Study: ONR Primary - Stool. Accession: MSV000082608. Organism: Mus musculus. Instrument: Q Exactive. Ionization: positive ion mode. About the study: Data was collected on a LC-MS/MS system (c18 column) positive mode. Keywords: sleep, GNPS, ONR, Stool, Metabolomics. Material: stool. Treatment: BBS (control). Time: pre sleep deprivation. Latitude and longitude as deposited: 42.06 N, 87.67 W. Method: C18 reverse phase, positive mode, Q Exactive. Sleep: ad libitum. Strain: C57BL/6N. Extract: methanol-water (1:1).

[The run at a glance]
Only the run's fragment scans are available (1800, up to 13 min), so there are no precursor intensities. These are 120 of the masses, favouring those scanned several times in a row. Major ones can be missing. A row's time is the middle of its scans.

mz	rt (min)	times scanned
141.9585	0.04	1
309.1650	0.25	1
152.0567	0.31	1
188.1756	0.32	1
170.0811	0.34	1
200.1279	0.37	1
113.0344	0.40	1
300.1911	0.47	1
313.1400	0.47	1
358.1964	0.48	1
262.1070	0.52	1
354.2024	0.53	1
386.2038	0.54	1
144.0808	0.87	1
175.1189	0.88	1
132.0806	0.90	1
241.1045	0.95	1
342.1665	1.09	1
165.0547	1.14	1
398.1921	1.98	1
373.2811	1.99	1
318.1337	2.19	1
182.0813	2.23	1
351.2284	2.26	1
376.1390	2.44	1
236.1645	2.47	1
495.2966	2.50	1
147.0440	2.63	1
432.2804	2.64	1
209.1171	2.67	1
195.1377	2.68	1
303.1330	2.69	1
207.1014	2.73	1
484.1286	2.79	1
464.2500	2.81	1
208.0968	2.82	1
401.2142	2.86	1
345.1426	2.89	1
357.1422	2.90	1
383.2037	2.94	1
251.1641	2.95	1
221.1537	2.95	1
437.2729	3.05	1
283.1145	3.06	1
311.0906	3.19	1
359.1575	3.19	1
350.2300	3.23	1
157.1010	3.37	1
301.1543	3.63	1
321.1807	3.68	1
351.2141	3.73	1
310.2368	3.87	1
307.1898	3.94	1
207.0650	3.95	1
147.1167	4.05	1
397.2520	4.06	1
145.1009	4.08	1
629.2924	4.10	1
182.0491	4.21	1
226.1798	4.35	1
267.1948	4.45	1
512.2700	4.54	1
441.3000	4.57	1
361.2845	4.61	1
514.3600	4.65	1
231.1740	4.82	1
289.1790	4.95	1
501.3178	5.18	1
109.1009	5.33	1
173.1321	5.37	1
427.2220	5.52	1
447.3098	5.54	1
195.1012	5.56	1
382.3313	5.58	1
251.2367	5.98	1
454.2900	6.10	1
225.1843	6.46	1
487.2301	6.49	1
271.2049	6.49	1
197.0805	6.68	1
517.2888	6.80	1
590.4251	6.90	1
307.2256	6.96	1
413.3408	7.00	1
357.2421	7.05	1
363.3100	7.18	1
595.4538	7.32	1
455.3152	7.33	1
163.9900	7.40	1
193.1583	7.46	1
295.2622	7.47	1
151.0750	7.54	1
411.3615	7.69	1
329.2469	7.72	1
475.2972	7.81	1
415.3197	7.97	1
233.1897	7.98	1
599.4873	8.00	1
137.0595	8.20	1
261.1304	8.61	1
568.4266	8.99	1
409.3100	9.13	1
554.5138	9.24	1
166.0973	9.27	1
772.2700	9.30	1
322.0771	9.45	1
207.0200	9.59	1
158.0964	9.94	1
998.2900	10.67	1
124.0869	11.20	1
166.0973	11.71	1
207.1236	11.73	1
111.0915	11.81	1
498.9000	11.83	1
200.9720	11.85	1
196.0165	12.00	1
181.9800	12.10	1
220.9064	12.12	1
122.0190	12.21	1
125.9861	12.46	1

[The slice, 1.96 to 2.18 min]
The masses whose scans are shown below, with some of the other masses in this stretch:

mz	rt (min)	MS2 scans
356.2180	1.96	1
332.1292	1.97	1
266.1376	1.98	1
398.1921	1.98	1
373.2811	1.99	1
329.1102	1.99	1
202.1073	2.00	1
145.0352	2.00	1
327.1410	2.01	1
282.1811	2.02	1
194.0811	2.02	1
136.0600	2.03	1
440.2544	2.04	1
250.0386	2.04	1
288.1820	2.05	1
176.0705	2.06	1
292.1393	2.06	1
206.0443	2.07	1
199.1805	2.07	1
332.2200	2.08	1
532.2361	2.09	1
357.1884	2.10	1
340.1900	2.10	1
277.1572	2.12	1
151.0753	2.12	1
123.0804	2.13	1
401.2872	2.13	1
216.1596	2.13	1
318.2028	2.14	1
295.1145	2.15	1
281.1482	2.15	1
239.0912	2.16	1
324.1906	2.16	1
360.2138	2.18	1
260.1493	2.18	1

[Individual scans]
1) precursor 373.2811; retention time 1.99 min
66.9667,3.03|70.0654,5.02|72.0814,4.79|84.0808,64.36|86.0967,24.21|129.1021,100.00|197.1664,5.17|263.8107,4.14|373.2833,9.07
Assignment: [M+H]+ of C18H36N4O4; a weak lead is Leu-Lys-Leu, CC(C)CC(N)C(=O)NC(CCCCN)C(=O)NC(CC(C)C)C(=O)O or something close to it. Likely class: Polypeptides.
Peak formulas, by exact mass:
- 70.0654 = C4H8N+
- 72.0814 = C4H10N+
- 84.0808 = C5H10N+
- 86.0967 = C5H12N+
- 129.1021 = C6H13N2O+
- 373.2833 = precursor

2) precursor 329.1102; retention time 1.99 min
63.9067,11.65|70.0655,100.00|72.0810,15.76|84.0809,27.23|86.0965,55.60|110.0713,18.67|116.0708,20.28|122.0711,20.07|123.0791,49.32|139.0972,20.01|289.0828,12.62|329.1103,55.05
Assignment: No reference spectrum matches. No confident formula. Small ions: 139.0972 C6H11N4+, 122.0711 C6H8N3+, 116.0708 C5H10NO2+, 86.0965 C5H12N+, 84.0809 C5H10N+, 72.0810 C4H10N+, 70.0655 C4H8N+. Possible markers: 86.0965 (leucine or isoleucine immonium), 84.0809 (lysine or pipecolate immonium), 70.0655 (proline immonium).

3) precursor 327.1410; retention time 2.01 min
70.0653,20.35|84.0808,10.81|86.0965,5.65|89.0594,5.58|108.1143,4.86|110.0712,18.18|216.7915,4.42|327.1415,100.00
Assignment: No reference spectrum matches. Candidate ion formulas, none certain: C12H19N6O5+ 0.16. Small ions: 110.0712 C5H8N3+, 89.0594 C4H9O2+, 86.0965 C5H12N+, 84.0808 C5H10N+, 70.0653 C4H8N+. Possible markers: 110.0712 (histidine immonium), 89.0594 (polyethylene glycol unit), 86.0965 (leucine or isoleucine immonium).

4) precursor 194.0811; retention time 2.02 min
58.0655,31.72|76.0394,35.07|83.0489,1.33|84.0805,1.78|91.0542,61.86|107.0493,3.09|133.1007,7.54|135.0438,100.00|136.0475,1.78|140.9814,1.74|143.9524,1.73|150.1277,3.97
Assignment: Likely Phenylacetylglycine, O=C(O)CNC(=O)Cc1ccccc1 (C10H11NO3, [M+H]+).
Ranked candidates for C10H11NO3 [M+H]+:
- Phenylacetylglycine, O=C(O)CNC(=O)Cc1ccccc1 89%
- not listed 11%
Peak formulas, by exact mass:
- 58.0655 = C3H8N+
- 76.0394 = C2H6NO2+
- 91.0542 = C7H7+ benzyl/tropylium
- 135.0438 = C8H7O2+ loss of C2H5NO

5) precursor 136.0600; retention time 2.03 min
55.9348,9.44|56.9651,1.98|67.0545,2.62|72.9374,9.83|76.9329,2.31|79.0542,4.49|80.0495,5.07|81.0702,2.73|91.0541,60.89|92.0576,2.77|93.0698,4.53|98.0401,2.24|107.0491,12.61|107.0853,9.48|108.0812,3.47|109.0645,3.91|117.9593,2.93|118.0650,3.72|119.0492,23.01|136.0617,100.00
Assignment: Ion formula probably C4H10NO4+. May be an in-source fragment.

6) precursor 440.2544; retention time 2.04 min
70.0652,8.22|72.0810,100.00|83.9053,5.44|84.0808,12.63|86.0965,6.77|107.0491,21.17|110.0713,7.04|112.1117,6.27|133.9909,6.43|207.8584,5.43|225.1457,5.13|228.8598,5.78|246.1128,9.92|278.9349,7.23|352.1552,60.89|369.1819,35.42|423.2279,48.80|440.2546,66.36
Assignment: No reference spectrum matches. Candidate ion formulas, none certain: C25H34N3O4+ 0.74; C20H39N3NaO4S+ 0.19. If C25H34N3O4+: peaks explained: 423.2279 C25H31N2O4+, 369.1819 C21H25N2O4+, 352.1552 C21H22NO4+, 246.1128 C14H16NO3+, 112.1117 C7H14N+, 110.0713 C5H8N3+, 107.0491 C7H7O+, 86.0965 C5H12N+, 84.0808 C5H10N+, 72.0810 C4H10N+, 70.0652 C4H8N+. Losses from the precursor: NH3 to 423.2279.

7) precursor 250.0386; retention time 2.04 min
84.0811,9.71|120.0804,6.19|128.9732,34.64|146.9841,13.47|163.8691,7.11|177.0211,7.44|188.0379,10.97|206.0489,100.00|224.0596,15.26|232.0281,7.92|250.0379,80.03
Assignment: Probably not a sample metabolite as such: calcium adduct ion, CaC10H12NO4+.

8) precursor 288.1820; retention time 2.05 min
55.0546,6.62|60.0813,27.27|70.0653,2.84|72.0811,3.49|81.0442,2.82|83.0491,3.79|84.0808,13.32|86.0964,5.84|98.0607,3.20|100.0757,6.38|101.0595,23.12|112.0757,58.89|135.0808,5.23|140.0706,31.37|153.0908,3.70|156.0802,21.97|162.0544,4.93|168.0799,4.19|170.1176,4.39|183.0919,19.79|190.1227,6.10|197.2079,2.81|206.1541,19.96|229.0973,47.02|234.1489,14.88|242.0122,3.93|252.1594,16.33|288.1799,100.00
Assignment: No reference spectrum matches. No confident formula. Small ions: 170.1176 C9H16NO2+, 140.0706 C7H10NO2+, 112.0757 C6H10NO+, 101.0595 C5H9O2+, 100.0757 C5H10NO+, 98.0607 C5H8NO+, 86.0964 C5H12N+, 84.0808 C5H10N+, 83.0491 C5H7O+, 72.0811 C4H10N+, 60.0813 C3H10N+, 55.0546 C4H7+. Possible markers: 84.0808 (lysine or pipecolate immonium).

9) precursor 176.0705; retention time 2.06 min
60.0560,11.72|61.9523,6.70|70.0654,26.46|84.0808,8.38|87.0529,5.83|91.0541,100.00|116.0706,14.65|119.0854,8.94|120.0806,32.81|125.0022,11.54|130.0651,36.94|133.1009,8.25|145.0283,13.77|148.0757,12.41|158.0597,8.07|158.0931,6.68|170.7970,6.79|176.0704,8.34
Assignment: Likely formula C10H9NO2 ([M+H]+, ion C10H10NO2+).
Ranked candidates for C10H11NO3 [M+H-H2O]+:
- Phenylacetylglycine, O=C(O)CNC(=O)Cc1ccccc1 17%
- not listed 83%
Peak formulas, by exact mass:
- 91.0541 = C7H7+ loss of C3H3NO2
- 120.0806 = C8H10N+ loss of C2O2
- 130.0651 = C9H8N+ loss of CH2O2
- 145.0283 = C9H5O2+ loss of CH5N
- 148.0757 = C9H10NO+ loss of CO
- 158.0597 = C10H8NO+ loss of H2O
- 176.0704 = precursor

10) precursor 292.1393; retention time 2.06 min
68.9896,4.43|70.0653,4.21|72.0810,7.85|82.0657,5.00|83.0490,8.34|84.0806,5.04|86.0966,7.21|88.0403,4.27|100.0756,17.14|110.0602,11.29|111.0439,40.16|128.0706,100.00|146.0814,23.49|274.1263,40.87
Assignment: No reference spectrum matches. No confident formula. Losses from the precursor: C6H10O4 to 146.0814. Small ions: 146.0814 C6H12NO3+, 128.0706 C6H10NO2+, 111.0439 C6H7O2+, 110.0602 C6H8NO+, 100.0756 C5H10NO+, 86.0966 C5H12N+, 84.0806 C5H10N+, 83.0490 C5H7O+, 82.0657 C5H8N+, 72.0810 C4H10N+.

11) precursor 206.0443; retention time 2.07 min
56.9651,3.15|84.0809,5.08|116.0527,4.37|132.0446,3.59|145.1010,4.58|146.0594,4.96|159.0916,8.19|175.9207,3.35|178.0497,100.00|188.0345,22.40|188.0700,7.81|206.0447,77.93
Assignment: Likely xanthurenic acid, O=C(O)c1cc(O)c2cccc(O)c2n1 (C10H7NO4, [M+H]+). Likely class: Quinolines and derivatives.
Ranked candidates for C10H7NO4 [M+H]+:
- xanthurenic acid, O=C(O)c1cc(O)c2cccc(O)c2n1 71%
- not listed 29%
Peak formulas, by exact mass:
- 178.0497 = C9H8NO3+ loss of CO
- 188.0345 = C10H6NO3+ loss of H2O
- 206.0447 = precursor

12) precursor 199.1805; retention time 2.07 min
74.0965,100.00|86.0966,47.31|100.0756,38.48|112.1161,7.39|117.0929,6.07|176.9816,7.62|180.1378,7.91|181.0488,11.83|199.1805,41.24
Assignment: Likely formula C11H22N2O ([M+H]+, ion C11H23N2O+).
Ranked candidates for C11H22N2O [M+H]+:
- 3-cyclohexyl-1,1-diethylurea, CCN(CC)C(=O)NC1CCCCC1 20%
- not listed 80%
Peak formulas, by exact mass:
- 74.0965 = C4H12N+
- 86.0966 = C5H12N+
- 100.0756 = C5H10NO+ loss of C6H13N
- 199.1805 = precursor

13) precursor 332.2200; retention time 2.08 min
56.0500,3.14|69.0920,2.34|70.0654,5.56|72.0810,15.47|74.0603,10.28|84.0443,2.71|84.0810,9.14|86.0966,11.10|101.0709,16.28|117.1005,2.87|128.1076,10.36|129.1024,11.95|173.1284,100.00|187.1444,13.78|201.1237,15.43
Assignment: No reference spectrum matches. No confident formula. Small ions: 129.1024 C6H13N2O+, 128.1076 C7H14NO+, 101.0709 C4H9N2O+, 86.0966 C5H12N+, 84.0810 C5H10N+, 74.0603 C3H8NO+, 72.0810 C4H10N+, 70.0654 C4H8N+.

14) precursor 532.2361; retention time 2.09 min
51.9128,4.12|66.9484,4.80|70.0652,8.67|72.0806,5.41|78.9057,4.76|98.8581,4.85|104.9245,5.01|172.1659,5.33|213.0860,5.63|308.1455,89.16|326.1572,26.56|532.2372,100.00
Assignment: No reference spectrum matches. No confident formula. Small ions: 72.0806 C4H10N+, 70.0652 C4H8N+.

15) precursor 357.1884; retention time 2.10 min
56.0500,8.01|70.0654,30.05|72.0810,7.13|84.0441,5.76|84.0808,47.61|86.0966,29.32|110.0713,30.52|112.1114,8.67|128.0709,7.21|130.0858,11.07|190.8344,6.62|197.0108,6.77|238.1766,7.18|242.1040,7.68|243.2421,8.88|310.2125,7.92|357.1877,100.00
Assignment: Ion formula probably C17H26N4NaO3+. Another ion of the same compound would help confirm this.
Peak formulas, by exact mass:
- 56.0500 = C3H6N+
- 70.0654 = C4H8N+
- 72.0810 = C4H10N+
- 84.0441 = C4H6NO+
- 84.0808 = C5H10N+
- 86.0966 = C5H12N+
- 110.0713 = C5H8N3+
- 112.1114 = C7H14N+
- 128.0709 = C6H10NO2+
- 130.0858 = C6H12NO2+
- 242.1040 = C14H14N2O2+•
- 357.1877 = precursor

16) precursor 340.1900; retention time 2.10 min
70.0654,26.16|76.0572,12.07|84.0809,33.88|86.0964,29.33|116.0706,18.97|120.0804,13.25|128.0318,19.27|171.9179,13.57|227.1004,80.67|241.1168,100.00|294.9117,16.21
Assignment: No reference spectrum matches. No confident formula. Small ions: 120.0804 C8H10N+, 116.0706 C5H10NO2+, 86.0964 C5H12N+, 84.0809 C5H10N+, 70.0654 C4H8N+. Possible markers: 86.0964 (leucine or isoleucine immonium), 84.0809 (lysine or pipecolate immonium), 70.0654 (proline immonium).

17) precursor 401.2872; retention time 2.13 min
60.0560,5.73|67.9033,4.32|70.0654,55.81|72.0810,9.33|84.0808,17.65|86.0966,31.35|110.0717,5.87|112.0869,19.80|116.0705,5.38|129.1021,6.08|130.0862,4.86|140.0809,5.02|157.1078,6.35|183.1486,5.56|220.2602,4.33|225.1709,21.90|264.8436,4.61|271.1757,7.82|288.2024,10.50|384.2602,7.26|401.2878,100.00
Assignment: Likely formula C18H36N6O4 ([M+H]+, ion C18H37N6O4+). Likely class: Polypeptides.
Ranked candidates for C18H36N6O4 [M+H]+:
- Arg-Ile-Ile, CCC(C)C(NC(=O)C(NC(=O)C(N)CCCN=C(N)N)C(C)CC)C(=O)O 8%
- Arg-Ile-Leu, CCC(C)C(NC(=O)C(N)CCCN=C(N)N)C(=O)NC(CC(C)C)C(=O)O 4%
- Arg-Leu-Ile, CCC(C)C(NC(=O)C(CC(C)C)NC(=O)C(N)CCCN=C(N)N)C(=O)O 4%
- not listed 84%
Peak formulas, by exact mass:
- 70.0654 = C4H8N+
- 72.0810 = C4H10N+
- 84.0808 = C5H10N+
- 86.0966 = C5H12N+
- 110.0717 = C5H8N3+
- 112.0869 = C5H10N3+
- 116.0705 = C5H10NO2+
- 129.1021 = C6H13N2O+
- 130.0862 = C6H12NO2+
- 140.0809 = C6H10N3O+
- 157.1078 = C6H13N4O+
- 183.1486 = C10H19N2O+
- 225.1709 = C11H21N4O+
- 271.1757 = C12H23N4O3+
- 288.2024 = C12H26N5O3+
- 384.2602 = C18H34N5O4+ loss of NH3
- 401.2878 = precursor

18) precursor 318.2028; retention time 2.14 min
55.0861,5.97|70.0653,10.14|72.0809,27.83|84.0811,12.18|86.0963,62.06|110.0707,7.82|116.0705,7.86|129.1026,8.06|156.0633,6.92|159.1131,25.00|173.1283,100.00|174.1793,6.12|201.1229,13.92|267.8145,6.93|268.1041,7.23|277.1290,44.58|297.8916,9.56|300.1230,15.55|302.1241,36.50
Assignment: Ion formula probably C14H28N3O5+. This scan alone may not settle the call.
Peak formulas, by exact mass:
- 70.0653 = C4H8N+
- 72.0809 = C4H10N+
- 84.0811 = C5H10N+
- 86.0963 = C5H12N+
- 110.0707 = C5H8N3+
- 116.0705 = C5H10NO2+
- 129.1026 = C6H13N2O+
- 159.1131 = C7H15N2O2+
- 173.1283 = C8H17N2O2+
- 201.1229 = C9H17N2O3+

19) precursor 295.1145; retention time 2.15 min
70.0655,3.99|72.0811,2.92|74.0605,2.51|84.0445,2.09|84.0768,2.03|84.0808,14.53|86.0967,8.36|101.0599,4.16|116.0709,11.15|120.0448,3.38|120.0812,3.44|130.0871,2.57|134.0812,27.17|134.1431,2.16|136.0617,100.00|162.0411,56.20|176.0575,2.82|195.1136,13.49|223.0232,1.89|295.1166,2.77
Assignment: Likely formula C11H14N6O4 ([M+H]+, ion C11H15N6O4+).
Ranked candidates for C11H14N6O4 [M+H]+:
- COC(=O)C(NC(=O)Nc1ncnc2nc[nH]c12)C(C)O (in silico) 21%
- not listed 79%
Peak formulas, by exact mass:
- 84.0808 = C5H10N+
- 86.0967 = C5H12N+
- 101.0599 = C5H9O2+
- 116.0709 = C5H10NO2+
- 134.0812 = C5H12NO3+
- 136.0617 = C5H6N5+
- 162.0411 = C6H4N5O+
- 295.1166 = precursor

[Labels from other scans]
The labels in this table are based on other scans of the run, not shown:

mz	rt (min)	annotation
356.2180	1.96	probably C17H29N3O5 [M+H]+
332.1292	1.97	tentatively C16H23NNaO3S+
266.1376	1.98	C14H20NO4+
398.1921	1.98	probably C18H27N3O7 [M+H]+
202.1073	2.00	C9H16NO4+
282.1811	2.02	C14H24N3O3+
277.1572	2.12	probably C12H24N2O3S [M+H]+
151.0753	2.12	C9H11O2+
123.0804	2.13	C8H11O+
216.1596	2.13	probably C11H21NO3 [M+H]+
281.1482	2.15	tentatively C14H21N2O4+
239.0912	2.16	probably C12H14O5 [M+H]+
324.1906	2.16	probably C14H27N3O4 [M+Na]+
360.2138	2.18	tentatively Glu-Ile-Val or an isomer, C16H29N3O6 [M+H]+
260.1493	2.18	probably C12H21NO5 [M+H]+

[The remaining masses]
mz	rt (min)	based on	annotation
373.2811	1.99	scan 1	tentatively Leu-Lys-Leu or an isomer, C18H36N4O4 [M+H]+
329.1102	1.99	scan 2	unlabelled
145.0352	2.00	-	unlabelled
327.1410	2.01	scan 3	unlabelled
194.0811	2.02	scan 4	likely Phenylacetylglycine, C10H11NO3 [M+H]+
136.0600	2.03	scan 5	tentatively C4H10NO4+
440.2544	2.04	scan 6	unlabelled
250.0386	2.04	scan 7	probably a calcium adduct ion
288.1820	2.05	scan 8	unlabelled
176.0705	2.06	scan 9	probably C10H9NO2 [M+H]+
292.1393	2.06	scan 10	unlabelled
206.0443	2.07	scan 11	likely xanthurenic acid, C10H7NO4 [M+H]+
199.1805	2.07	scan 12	probably C11H22N2O [M+H]+
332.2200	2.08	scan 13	unlabelled
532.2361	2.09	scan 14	unlabelled
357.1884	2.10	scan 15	tentatively C17H26N4NaO3+
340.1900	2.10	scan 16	unlabelled
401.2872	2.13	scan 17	probably C18H36N6O4 [M+H]+
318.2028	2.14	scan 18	tentatively C14H28N3O5+
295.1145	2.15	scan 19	probably C11H14N6O4 [M+H]+